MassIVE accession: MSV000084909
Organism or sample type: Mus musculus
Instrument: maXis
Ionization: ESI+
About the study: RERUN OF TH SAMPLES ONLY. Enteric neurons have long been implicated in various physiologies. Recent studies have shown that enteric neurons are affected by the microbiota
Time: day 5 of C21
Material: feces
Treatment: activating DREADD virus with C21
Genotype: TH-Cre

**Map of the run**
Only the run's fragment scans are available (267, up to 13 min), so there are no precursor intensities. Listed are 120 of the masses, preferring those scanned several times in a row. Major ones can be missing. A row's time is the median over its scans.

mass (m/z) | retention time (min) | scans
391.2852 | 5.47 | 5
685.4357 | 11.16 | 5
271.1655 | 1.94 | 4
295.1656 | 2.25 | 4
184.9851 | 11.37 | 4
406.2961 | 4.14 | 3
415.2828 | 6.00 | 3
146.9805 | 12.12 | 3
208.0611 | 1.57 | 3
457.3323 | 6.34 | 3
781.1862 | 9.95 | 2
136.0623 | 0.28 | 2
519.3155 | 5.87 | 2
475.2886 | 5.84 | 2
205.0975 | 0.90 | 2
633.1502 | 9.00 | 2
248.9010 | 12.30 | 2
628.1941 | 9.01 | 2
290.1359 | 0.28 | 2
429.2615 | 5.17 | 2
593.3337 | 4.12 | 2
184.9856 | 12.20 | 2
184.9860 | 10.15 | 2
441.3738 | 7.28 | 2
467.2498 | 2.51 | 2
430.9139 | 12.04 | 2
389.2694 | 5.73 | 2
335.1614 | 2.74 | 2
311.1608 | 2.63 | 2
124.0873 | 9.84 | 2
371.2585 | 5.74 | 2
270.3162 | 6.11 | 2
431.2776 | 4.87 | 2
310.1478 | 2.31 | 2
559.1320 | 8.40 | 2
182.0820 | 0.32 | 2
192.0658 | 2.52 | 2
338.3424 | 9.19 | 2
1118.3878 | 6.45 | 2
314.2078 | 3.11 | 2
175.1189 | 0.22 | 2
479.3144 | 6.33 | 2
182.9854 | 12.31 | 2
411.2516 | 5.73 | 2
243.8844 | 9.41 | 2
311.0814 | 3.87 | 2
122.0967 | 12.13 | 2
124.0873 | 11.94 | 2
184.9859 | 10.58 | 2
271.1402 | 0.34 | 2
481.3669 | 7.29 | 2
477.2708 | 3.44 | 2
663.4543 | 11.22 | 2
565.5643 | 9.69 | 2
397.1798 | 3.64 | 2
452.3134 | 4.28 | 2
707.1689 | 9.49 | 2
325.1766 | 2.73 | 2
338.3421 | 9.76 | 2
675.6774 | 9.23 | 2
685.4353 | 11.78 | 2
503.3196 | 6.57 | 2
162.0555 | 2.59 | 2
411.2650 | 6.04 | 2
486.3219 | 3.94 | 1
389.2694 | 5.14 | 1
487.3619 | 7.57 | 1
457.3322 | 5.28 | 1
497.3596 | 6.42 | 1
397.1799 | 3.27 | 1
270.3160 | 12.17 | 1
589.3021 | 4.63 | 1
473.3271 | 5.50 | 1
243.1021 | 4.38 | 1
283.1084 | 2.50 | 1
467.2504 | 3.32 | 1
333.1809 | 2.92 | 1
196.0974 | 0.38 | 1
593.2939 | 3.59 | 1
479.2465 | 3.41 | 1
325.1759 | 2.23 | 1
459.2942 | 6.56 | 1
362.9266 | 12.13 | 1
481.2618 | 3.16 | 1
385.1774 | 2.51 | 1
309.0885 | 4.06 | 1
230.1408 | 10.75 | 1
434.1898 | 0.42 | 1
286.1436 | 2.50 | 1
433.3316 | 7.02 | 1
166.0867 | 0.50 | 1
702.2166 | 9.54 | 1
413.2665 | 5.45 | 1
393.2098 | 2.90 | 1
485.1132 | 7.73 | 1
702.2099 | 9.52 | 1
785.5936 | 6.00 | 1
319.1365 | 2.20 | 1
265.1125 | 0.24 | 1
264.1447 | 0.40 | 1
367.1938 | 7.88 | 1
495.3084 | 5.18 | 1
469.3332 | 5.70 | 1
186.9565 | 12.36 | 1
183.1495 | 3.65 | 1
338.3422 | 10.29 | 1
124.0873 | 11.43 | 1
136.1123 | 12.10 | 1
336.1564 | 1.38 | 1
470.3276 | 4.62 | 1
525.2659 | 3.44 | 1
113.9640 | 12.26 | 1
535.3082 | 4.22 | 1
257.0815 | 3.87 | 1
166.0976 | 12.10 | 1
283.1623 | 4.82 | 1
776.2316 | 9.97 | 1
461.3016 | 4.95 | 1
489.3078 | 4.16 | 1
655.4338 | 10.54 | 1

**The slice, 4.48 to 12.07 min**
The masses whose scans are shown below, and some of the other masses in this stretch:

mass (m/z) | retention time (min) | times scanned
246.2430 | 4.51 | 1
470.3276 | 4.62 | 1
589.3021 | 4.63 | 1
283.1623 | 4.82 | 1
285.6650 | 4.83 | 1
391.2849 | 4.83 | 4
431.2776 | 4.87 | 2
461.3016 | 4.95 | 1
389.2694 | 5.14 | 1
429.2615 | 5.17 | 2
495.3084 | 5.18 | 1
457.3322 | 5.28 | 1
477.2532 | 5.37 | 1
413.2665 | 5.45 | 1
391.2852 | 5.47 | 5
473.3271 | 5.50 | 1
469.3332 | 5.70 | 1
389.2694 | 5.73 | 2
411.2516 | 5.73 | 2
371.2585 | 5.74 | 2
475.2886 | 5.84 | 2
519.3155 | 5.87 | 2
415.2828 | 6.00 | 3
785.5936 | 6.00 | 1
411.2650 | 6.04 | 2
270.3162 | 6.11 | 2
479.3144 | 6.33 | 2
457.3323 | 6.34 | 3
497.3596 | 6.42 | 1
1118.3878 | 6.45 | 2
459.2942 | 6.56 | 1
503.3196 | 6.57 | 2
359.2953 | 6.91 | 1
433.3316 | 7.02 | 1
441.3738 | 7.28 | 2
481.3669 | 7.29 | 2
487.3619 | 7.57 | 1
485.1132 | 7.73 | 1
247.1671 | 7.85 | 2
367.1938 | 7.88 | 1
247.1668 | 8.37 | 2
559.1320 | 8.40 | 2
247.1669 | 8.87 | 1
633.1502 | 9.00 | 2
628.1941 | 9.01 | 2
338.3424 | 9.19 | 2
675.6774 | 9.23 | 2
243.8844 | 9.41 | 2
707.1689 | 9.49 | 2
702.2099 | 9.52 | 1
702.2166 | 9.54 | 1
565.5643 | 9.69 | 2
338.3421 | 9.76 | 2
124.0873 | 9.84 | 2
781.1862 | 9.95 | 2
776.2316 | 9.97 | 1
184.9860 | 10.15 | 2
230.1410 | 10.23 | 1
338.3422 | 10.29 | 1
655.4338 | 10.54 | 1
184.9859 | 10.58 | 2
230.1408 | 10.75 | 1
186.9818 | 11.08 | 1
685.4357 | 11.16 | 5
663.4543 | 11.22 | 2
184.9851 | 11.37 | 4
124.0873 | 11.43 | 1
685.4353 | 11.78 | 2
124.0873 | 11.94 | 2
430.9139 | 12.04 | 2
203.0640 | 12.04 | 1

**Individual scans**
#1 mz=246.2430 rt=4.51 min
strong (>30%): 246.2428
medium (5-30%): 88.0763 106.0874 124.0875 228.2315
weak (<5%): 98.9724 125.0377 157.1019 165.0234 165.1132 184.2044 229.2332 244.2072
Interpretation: Ion formula C14H32NO2+; adduct and structure open. A better scan would help confirm this.

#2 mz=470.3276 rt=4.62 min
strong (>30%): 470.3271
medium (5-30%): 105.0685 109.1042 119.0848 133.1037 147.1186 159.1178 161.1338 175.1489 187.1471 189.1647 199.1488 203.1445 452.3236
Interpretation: Best ion formula, uncertain: C29H44NO4+.

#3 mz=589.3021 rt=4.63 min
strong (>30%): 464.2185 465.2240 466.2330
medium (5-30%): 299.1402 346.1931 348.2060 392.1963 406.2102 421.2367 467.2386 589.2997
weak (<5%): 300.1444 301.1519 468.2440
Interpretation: Ion C33H41N4O6+, likely [M+H]+ of C33H40N4O6; structure open. (p = 0.86). Likely class: Tetrapyrroles and derivatives.
Fragment ions:
- 299.1402 C17H19N2O3+
- 392.1963 C23H26N3O3+
- 464.2185 C26H30N3O5+
- 466.2330 C26H32N3O5+
- 589.2997 C33H41N4O6+ precursor
Possible structures for C33H40N4O6 [M+H]+ (probability):
- 13% CC=C1C(=CC2=NC(=Cc3[nH]c(CC4NC(=O)C(CC)=C4C)c(C)c3CCC(=O)O)C(CCC(=O)O)=C2C)NC(=O)C1C (in silico)
- 87% not listed

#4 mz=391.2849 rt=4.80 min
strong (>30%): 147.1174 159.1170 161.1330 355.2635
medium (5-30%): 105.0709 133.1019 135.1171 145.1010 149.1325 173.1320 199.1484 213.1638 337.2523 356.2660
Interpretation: Ion C24H39O4+, likely [M+H]+ of C24H38O4; structure open. (p = 0.81). Likely class: Steroids and steroid derivatives.
Fragment ions:
- 105.0709 C8H9+
- 133.1019 C10H13+
- 135.1171 C10H15+
- 145.1010 C11H13+
- 147.1174 C11H15+
- 149.1325 C11H17+
- 159.1170 C12H15+
- 161.1330 C12H17+
- 173.1320 C13H17+
- 199.1484 C15H19+
- 213.1638 C16H21+
- 337.2523 C24H33O+
- 355.2635 C24H35O2+
Possible structures (probability):
- 16% CC(CCC(=O)O)C1CCC2C3CC(=O)C4CC(O)CCC4(C)C3CCC12C as [M+H]+
- 6% 3beta,7beta-Dihydroxychol-5-en-24-oic Acid, CC(CCC(=O)O)C1CCC2C3C(O)C=C4CC(O)CCC4(C)C3CCC12C as [M+H]+
- 4% Muricholic acid, CC(CCC(=O)O)C1CCC2C3C(O)C(O)C4CC(O)CCC4(C)C3CCC12C as [M+H-H2O]+
- 4% 12alpha-hydroxy-3-oxo-5beta-cholan-24-oate, CC(CCC(=O)O)C1CCC2C3CCC4CC(=O)CCC4(C)C3CC(O)C12C as [M+H]+
- 70% not listed

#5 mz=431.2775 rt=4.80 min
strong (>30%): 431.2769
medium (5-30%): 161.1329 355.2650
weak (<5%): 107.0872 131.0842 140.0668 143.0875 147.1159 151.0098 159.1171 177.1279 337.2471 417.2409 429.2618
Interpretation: Ion formula C24H40NaO5+; adduct and structure open. (p = 0.95).
Fragment ions:
- 159.1171 C12H15+
- 161.1329 C12H17+
- 177.1279 C12H17O+
- 355.2650 C24H35O2+
- 431.2769 C24H40NaO5+ precursor

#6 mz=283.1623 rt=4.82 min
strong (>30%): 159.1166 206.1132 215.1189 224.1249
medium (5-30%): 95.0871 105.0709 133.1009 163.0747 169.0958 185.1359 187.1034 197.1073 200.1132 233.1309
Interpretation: Formula: undetermined. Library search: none.

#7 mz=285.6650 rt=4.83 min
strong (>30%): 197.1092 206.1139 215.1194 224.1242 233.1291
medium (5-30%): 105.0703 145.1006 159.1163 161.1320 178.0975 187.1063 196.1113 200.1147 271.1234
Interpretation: Formula: undetermined. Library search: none.

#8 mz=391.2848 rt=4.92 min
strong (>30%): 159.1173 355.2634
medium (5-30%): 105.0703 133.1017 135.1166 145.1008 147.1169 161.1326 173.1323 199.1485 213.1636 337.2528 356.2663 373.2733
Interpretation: Ion C24H39O4+, likely [M+H-H2O]+ of C24H40O5; structure open. (p = 0.94). Likely class: Steroids and steroid derivatives.
Fragment ions:
- 105.0703 C8H9+
- 133.1017 C10H13+
- 135.1166 C10H15+
- 145.1008 C11H13+
- 147.1169 C11H15+
- 159.1173 C12H15+
- 161.1326 C12H17+
- 173.1323 C13H17+
- 199.1485 C15H19+
- 213.1636 C16H21+
- 337.2528 C24H33O+
- 355.2634 C24H35O2+
- 373.2733 C24H37O3+
Possible structures (probability):
- 16% 3alpha,12alpha-Dihydroxy-5beta-chol-8-en-24-oic Acid, CC(CCC(=O)O)C1CCC2C3=C(CC(O)C21C)C1(C)CCC(O)CC1CC3 as [M+H]+
- 10% cholic acid, CC(CCC(=O)O)C1CCC2C3C(O)CC4CC(O)CCC4(C)C3CC(O)C12C as [M+H-H2O]+
- 3% avicholic acid, CC(CCC(=O)O)C1C(O)CC2C3C(O)CC4CC(O)CCC4(C)C3CCC21C as [M+H-H2O]+
- 71% not listed

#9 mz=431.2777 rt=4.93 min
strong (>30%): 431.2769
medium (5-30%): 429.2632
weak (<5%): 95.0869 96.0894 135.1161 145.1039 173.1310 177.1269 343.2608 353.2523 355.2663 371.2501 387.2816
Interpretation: Ion formula C24H40NaO5+; adduct and structure open.

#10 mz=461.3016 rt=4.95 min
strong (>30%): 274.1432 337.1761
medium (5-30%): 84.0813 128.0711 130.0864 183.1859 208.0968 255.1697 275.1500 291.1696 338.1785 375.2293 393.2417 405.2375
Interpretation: Ion C26H41N2O5+, likely [M+H]+ of C26H40N2O5; structure open. (p = 0.85).
Fragment ions:
- 84.0813 C5H10N+
- 128.0711 C6H10NO2+
- 130.0864 C6H12NO2+
- 183.1859 C11H23N2+
- 208.0968 C11H14NO3+
- 274.1432 C16H20NO3+
- 337.1761 C17H25N2O5+
- 375.2293 C21H31N2O4+
- 405.2375 C22H33N2O5+

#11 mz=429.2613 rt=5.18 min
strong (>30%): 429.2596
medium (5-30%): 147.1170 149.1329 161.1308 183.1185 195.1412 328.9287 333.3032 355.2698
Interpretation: Best ion formula, uncertain: C24H38NaO5+. A better scan would help confirm this.

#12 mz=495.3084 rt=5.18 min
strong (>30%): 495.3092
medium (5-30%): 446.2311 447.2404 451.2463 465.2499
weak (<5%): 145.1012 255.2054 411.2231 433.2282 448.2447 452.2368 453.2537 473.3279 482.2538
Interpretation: Best ion formula, uncertain: C29H44NaO5+. A better scan would help confirm this.

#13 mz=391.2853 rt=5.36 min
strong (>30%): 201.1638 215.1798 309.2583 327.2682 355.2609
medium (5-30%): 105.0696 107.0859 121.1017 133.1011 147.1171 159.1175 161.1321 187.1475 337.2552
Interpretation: Neutral formula C24H38O4 ([M+H]+); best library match 12-Ketolithocholic acid, SMILES CC(CCC(=O)O)C1CCC2C3CCC4CC(O)CCC4(C)C3CC(=O)C12C. Compound class: Lipids and lipid-like molecules / Steroids and steroid derivatives.
Fragment ions:
- 105.0696 C8H9+
- 107.0859 C8H11+
- 121.1017 C9H13+
- 133.1011 C10H13+
- 147.1171 C11H15+
- 159.1175 C12H15+
- 161.1321 C12H17+
- 187.1475 C14H19+
- 201.1638 C15H21+
- 215.1798 C16H23+
- 309.2583 C23H33+
- 327.2682 C23H35O+

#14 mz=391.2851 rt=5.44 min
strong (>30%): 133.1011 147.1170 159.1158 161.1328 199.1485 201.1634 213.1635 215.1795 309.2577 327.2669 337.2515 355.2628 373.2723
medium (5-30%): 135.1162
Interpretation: Level 2: 12-Ketolithocholic acid | C24H38O4 | [M+H]+ | CC(CCC(=O)O)C1CCC2C3CCC4CC(O)CCC4(C)C3CC(=O)C12C. Belongs to Steroids and steroid derivatives.
Fragment ions:
- 133.1011 C10H13+
- 135.1162 C10H15+
- 147.1170 C11H15+
- 161.1328 C12H17+
- 199.1485 C15H19+
- 201.1634 C15H21+
- 213.1635 C16H21+
- 215.1795 C16H23+
- 309.2577 C23H33+
- 355.2628 C24H35O2+

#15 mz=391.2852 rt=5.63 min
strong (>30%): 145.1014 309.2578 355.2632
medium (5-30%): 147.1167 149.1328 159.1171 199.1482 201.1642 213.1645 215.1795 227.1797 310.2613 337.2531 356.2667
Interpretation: Putatively 12-Ketolithocholic acid (C24H38O4, [M+H]+): C1(=O)CC2C(CCC3CC(O)CCC32C)C2CCC(C(C)CCC(=O)O)C12C No standard was run, so an isomer is possible. Belongs to Lipids and lipid-like molecules > Steroids and steroid derivatives.
Fragment ions:
- 145.1014 C11H13+
- 147.1167 C11H15+
- 149.1328 C11H17+
- 159.1171 C12H15+
- 199.1482 C15H19+
- 201.1642 C15H21+
- 213.1645 C16H21+
- 215.1795 C16H23+
- 227.1797 C17H23+
- 309.2578 C23H33+
- 337.2531 C24H33O+
- 355.2632 C24H35O2+

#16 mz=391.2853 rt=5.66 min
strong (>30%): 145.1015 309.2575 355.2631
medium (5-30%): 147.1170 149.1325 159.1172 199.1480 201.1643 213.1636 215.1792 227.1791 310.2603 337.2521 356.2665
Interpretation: 12-Ketolithocholic acid, C24H38O4, [M+H]+, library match (level 2). SMILES CC(CCC(=O)O)C1CCC2C3CCC4CC(O)CCC4(C)C3CC(=O)C12C. Class: Lipids and lipid-like molecules > Steroids and steroid derivatives.
Fragment ions:
- 145.1015 C11H13+
- 147.1170 C11H15+
- 149.1325 C11H17+
- 159.1172 C12H15+
- 199.1480 C15H19+
- 201.1643 C15H21+
- 213.1636 C16H21+
- 215.1792 C16H23+
- 227.1791 C17H23+
- 309.2575 C23H33+
- 337.2521 C24H33O+
- 355.2631 C24H35O2+

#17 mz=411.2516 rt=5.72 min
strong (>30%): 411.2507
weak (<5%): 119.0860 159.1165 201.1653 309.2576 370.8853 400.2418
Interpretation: Best ion formula, uncertain: C24H36NaO4+. (p = 0.80).
Fragment ions:
- 119.0860 C9H11+
- 159.1165 C12H15+
- 309.2576 C23H33+
- 411.2507 C24H36NaO4+ precursor

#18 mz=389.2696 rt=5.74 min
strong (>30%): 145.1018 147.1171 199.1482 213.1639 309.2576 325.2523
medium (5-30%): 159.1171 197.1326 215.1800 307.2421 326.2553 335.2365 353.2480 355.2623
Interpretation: Ion formula C24H37O4+; adduct and structure open. (p = 1.00). Likely class: Steroids and steroid derivatives.
Fragment ions:
- 145.1018 C11H13+
- 147.1171 C11H15+
- 159.1171 C12H15+
- 197.1326 C15H17+
- 199.1482 C15H19+
- 213.1639 C16H21+
- 215.1800 C16H23+
- 307.2421 C23H31+
- 309.2576 C23H33+
- 325.2523 C23H33O+
- 335.2365 C24H31O+
- 353.2480 C24H33O2+

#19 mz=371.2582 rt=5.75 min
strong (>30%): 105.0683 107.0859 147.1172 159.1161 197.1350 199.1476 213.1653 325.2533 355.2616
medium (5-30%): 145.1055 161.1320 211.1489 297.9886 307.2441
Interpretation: Ion formula C24H35O3+; adduct and structure open. A better scan would help confirm this.

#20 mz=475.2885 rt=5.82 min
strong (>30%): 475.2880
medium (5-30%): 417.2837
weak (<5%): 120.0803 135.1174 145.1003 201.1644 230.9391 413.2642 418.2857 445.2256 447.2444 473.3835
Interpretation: Ion C22H44NaO9+, likely [M+Na]+ of C22H44O9; structure open. A better scan would help confirm this. (p = 0.76).
Fragment ions:
- 135.1174 C10H15+
- 201.1644 C15H21+
- 475.2880 C22H44NaO9+ precursor
Possible structures for C22H44O9 [M+Na]+ (probability):
- 33% CCCCCCCCOCCOCCOCCOCCOCCOCCOCC(=O)O
- 67% not listed

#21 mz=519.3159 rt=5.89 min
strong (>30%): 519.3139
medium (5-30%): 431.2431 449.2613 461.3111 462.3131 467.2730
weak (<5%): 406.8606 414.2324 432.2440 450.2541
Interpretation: Best ion formula, uncertain: C24H48NaO10+. A better scan would help confirm this.

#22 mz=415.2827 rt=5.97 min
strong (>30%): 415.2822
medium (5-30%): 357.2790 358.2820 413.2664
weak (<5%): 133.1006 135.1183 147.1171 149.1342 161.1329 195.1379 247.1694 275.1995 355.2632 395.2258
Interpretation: Ion formula C24H40NaO4+; adduct and structure open.

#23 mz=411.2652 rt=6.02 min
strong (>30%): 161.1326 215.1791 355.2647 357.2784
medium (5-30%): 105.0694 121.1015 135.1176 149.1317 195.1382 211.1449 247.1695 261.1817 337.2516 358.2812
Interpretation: Fragments with one fitting formula: 161.1326 C12H17+, 135.1176 C10H15+, 121.1015 C9H13+. Formula: undetermined. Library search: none.

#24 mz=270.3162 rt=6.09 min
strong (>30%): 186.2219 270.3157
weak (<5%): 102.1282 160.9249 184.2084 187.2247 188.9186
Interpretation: Ion formula C18H40N+; adduct and structure open. (p = 1.00). Likely class: Organonitrogen compounds.
Fragment ions:
- 102.1282 C6H16N+
- 186.2219 C12H28N+
- 270.3157 C18H40N+ precursor

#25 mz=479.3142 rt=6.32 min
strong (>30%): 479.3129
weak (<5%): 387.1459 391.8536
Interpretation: Ion formula C29H44NaO4+; adduct and structure open. This ion alone may not settle the call.

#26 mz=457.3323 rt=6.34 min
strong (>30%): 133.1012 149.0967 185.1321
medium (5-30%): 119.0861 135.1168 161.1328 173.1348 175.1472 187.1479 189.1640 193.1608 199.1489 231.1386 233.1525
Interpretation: Level 3: related to the [M+H]+ ion of Betulonic acid, C=C(C)C1CCC2(C(=O)O)CCC3(C)C(CCC4C5(C)CCC(=O)C(C)(C)C5CCC43C)C12, with +O -CH2 (+1.9793 Da). That gives C29H44O4 ([M+H]+). Treat the relationship as a lead only.
Fragment ions:
- 119.0861 C9H11+
- 133.1012 C10H13+
- 135.1168 C10H15+
- 149.0967 C10H13O+
- 161.1328 C12H17+
- 185.1321 C14H17+
- 187.1479 C14H19+
- 189.1640 C14H21+
- 199.1489 C15H19+

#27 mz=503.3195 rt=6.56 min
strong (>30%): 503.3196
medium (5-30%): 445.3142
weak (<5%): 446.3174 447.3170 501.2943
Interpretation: Ion C24H48NaO9+, likely [M+Na]+ of C24H48O9; structure open. A better scan would help confirm this. (p = 0.74).
Fragment ions:
- 445.3142 C22H46NaO7+
- 503.3196 C24H48NaO9+ precursor
Possible structures for C24H48O9 [M+Na]+ (probability):
- 33% CCCCCCCCCCOCCOCCOCCOCCOCCOCCOCC(=O)O
- 67% not listed

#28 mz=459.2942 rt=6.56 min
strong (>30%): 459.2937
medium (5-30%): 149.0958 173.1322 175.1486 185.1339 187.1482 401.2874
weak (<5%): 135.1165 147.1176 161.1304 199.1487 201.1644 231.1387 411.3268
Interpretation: Best ion formula, uncertain: C22H44NaO8+. This spectrum alone may not be enough to confirm it. (p = 0.54).
Fragment ions:
- 135.1165 C10H15+
- 147.1176 C11H15+
- 149.0958 C10H13O+
- 173.1322 C13H17+
- 175.1486 C13H19+
- 187.1482 C14H19+
- 199.1487 C15H19+
- 201.1644 C15H21+
- 231.1387 C15H19O2+
- 401.2874 C20H42NaO6+
- 459.2937 C22H44NaO8+ precursor

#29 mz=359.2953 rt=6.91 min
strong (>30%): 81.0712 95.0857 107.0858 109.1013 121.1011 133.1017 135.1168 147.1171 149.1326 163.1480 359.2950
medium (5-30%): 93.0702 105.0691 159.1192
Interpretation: [M+H-H2O]+ of C24H40O3; best candidate, uncertain: Lithocholic acid, CC(CCC(=O)O)C1CCC2C3CCC4CC(O)CCC4(C)C3CCC12C. (p = 0.60). Likely class: Steroids and steroid derivatives.
Fragment ions:
- 93.0702 C7H9+
- 95.0857 C7H11+
- 105.0691 C8H9+
- 107.0858 C8H11+
- 109.1013 C8H13+
- 121.1011 C9H13+
- 133.1017 C10H13+
- 135.1168 C10H15+
- 147.1171 C11H15+
- 149.1326 C11H17+
- 163.1480 C12H19+
- 359.2950 C24H39O2+ precursor
Possible structures for C24H40O3 [M+H-H2O]+ (probability):
- 60% Lithocholic acid, CC(CCC(=O)O)C1CCC2C3CCC4CC(O)CCC4(C)C3CCC12C
- 4% CC(CCC(=O)O)C1CCC2C3CCC4CCCC(O)C4(C)C3CCC12C
- 3% 7alpha-Hydroxy-5beta-cholan-24-oic Acid, CC(CCC(=O)O)C1CCC2C3C(O)CC4CCCCC4(C)C3CCC12C
- 33% not listed

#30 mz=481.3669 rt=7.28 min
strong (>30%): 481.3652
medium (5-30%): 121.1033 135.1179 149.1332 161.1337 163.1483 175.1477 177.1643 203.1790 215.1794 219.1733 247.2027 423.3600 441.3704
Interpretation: Ion C30H50NaO3+, likely [M+Na]+ of C30H50O3; structure open. (p = 0.86).
Fragment ions:
- 135.1179 C10H15+
- 149.1332 C11H17+
- 161.1337 C12H17+
- 163.1483 C12H19+
- 175.1477 C13H19+
- 177.1643 C13H21+
- 203.1790 C15H23+
- 215.1794 C16H23+
- 219.1733 C13H24NaO+
- 247.2027 C15H28NaO+
- 423.3600 C28H48NaO+
- 481.3652 C30H50NaO3+ precursor

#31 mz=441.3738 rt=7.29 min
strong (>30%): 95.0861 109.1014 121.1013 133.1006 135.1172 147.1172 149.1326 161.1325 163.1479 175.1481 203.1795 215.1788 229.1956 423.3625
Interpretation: Appears at about the same time as scan 30, and together they fit one molecule, C30H50O3, as [M+Na]+ there and [M+H-H2O]+ here. Going by this scan only: Putatively Soyaspongenol C (C30H48O2, [M+H]+): CC1(C)C=CC2(C)CCC3(C)C(=CCC4C5(C)CCC(O)C(C)(CO)C5CCC43C)C2C1. Belongs to Prenol lipids.
Fragment ions:
- 95.0861 C7H11+
- 109.1014 C8H13+
- 121.1013 C9H13+
- 133.1006 C10H13+
- 135.1172 C10H15+
- 147.1172 C11H15+
- 149.1326 C11H17+
- 161.1325 C12H17+
- 163.1479 C12H19+
- 175.1481 C13H19+
- 203.1795 C15H23+
- 215.1788 C16H23+
- 229.1956 C17H25+
- 423.3625 C30H47O+

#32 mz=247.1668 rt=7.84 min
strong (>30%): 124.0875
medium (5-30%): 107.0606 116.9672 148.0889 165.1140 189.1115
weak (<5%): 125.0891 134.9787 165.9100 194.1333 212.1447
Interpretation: Best ion formula, uncertain: C12H19N6+. This spectrum alone may not be enough to confirm it. (p = 0.63).
Fragment ions:
- 107.0606 C6H7N2+
- 124.0875 C6H10N3+
- 165.1140 C8H13N4+

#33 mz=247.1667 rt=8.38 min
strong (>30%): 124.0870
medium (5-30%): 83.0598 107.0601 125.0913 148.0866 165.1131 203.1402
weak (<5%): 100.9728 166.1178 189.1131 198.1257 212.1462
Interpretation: Best ion formula, uncertain: C12H19N6+. (p = 0.74).
Fragment ions:
- 83.0598 C4H7N2+
- 107.0601 C6H7N2+
- 124.0870 C6H10N3+
- 148.0866 C8H10N3+
- 165.1131 C8H13N4+

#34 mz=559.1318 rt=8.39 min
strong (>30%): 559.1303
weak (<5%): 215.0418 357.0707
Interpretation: Reads as siloxane background ion. A better scan would help confirm this. (p = 0.91)

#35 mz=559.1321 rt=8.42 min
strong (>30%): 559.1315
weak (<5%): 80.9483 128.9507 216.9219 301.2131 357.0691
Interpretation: Reads as siloxane background ion. A better scan would help confirm this. (p = 0.93)

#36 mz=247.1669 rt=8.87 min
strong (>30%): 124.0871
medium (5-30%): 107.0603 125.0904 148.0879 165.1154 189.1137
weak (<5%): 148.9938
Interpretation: Best ion formula, uncertain: C12H19N6+. (p = 0.74).
Fragment ions:
- 107.0603 C6H7N2+
- 124.0871 C6H10N3+
- 148.0879 C8H10N3+
- 189.1137 C10H13N4+

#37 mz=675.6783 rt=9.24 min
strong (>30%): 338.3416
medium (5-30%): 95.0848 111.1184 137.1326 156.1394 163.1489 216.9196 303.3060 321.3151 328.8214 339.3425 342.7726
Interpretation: Ion formula C44H87N2O2+; adduct and structure open. (p = 0.99). Likely class: Fatty Acyls.
Fragment ions:
- 95.0848 C7H11+
- 137.1326 C10H17+
- 156.1394 C9H18NO+
- 163.1489 C12H19+
- 303.3060 C22H39+
- 321.3151 C22H41O+
- 338.3416 C22H44NO+

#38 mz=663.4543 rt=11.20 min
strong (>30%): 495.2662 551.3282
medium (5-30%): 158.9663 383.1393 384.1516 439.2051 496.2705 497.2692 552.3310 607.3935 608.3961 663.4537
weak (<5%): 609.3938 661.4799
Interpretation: [M+H]+, C42H63O4P, C(C)(C)(C)c1cc(C(C)(C)C)ccc1OP(=O)(Oc1ccc(C(C)(C)C)cc1C(C)(C)C)Oc1ccc(C(C)(C)C)cc1C(C)(C)C, Tris(2,4-di-tert-butylphenyl)phosphate [level 2]. Class: Organic acids and derivatives > Organic phosphoric acids and derivatives.
Fragment ions:
- 439.2051 C26H32O4P+
- 495.2662 C30H40O4P+
- 551.3282 C34H48O4P+
- 607.3935 C38H56O4P+
- 663.4537 C42H64O4P+ precursor

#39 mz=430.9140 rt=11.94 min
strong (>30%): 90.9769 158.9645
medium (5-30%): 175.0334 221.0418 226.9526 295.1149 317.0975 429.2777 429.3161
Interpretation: Reads as salt cluster ion. (p = 0.84)

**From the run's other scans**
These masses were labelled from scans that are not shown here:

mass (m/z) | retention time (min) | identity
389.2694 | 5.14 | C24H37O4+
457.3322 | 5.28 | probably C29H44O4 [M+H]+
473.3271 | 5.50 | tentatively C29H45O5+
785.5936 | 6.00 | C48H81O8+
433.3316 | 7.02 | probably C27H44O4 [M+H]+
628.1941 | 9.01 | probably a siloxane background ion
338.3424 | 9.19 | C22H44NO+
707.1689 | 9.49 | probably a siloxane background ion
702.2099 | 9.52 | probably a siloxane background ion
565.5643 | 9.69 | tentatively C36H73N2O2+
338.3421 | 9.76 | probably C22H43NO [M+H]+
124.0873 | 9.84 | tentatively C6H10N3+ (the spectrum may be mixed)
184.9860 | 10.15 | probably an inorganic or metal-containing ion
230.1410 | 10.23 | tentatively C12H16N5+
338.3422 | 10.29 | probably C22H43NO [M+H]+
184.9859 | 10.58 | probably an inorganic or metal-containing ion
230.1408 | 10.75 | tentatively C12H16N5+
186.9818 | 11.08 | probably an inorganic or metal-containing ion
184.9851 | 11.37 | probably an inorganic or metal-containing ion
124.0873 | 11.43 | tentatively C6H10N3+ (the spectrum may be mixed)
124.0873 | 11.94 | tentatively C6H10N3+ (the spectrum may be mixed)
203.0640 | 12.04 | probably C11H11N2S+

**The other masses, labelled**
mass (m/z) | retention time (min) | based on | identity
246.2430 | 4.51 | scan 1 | probably C14H32NO2+
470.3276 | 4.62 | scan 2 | tentatively C29H44NO4+
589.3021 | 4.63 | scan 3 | probably C33H40N4O6 [M+H]+
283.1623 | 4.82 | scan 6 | unassigned
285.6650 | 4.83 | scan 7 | unassigned
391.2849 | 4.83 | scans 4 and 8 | probably C24H38O4 [M+H]+
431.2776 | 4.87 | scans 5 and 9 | C24H40NaO5+
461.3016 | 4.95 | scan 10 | probably C26H40N2O5 [M+H]+
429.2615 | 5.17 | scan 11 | tentatively C24H38NaO5+
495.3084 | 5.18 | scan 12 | tentatively C29H44NaO5+
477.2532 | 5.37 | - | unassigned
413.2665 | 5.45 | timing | probably [M+Na]+ of the molecule that gives 391.2852 (putatively 12-Ketolithocholic acid)
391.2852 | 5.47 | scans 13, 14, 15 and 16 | putatively 12-Ketolithocholic acid, C24H38O4 [M+H]+
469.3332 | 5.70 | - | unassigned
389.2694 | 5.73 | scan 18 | C24H37O4+
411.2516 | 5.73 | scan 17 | tentatively C24H36NaO4+
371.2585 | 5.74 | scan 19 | probably C24H35O3+
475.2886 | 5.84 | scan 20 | probably C22H44O9 [M+Na]+
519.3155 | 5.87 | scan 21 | tentatively C24H48NaO10+
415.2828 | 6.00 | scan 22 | probably C24H40NaO4+
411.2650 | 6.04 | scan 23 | unassigned
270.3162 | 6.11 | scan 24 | C18H40N+
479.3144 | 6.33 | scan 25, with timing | probably [M+Na]+ of the molecule that gives 457.3323 (C29H44O4)
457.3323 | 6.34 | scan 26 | probably C29H44O4 [M+H]+
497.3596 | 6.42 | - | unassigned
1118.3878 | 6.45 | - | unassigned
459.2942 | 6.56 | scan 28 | tentatively C22H44NaO8+
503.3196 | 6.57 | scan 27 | probably C24H48O9 [M+Na]+
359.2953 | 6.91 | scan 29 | tentatively Lithocholic acid, C24H40O3 [M+H-H2O]+
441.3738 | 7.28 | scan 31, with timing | putatively Soyaspongenol C, C30H48O2 [M+H]+, though it may just be [M+H-H2O]+ of the molecule that gives 481.3669 (C30H50O3)
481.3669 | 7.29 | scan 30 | probably C30H50O3 [M+Na]+
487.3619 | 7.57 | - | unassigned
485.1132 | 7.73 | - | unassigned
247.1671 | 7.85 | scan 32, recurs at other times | tentatively C12H19N6+ (perhaps background, or a peak's tail)
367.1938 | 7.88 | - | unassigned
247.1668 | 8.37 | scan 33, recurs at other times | tentatively C12H19N6+ (perhaps background, or a peak's tail)
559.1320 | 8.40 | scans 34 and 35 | probably a siloxane background ion
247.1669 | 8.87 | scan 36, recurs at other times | tentatively C12H19N6+ (perhaps background, or a peak's tail)
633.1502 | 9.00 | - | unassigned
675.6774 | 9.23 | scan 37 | C44H87N2O2+
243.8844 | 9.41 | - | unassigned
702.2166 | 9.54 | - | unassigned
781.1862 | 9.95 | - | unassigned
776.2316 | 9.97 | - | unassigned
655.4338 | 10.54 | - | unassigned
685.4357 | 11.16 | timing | probably [M+Na]+ of the molecule that gives 663.4543 (putatively Tris(2,4-di-tert-butylphenyl)phosphate), usually a lab contaminant
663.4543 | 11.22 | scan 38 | putatively Tris(2,4-di-tert-butylphenyl)phosphate, C42H63O4P [M+H]+, usually a lab contaminant
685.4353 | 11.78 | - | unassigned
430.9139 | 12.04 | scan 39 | probably a salt cluster ion

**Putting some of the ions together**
- At 5.47 min, 2 masses probably come from one molecule, putatively 12-Ketolithocholic acid (C24H38O4): 391.2852 [M+H]+ and 413.2665 [M+Na]+.
- At 6.34 min, 2 masses probably come from one molecule, C29H44O4: 457.3323 [M+H]+ and 479.3144 [M+Na]+.
- At 11.22 min, 2 masses probably come from one molecule, putatively Tris(2,4-di-tert-butylphenyl)phosphate (C42H63O4P), usually a lab contaminant: 663.4543 [M+H]+ and 685.4357 [M+Na]+.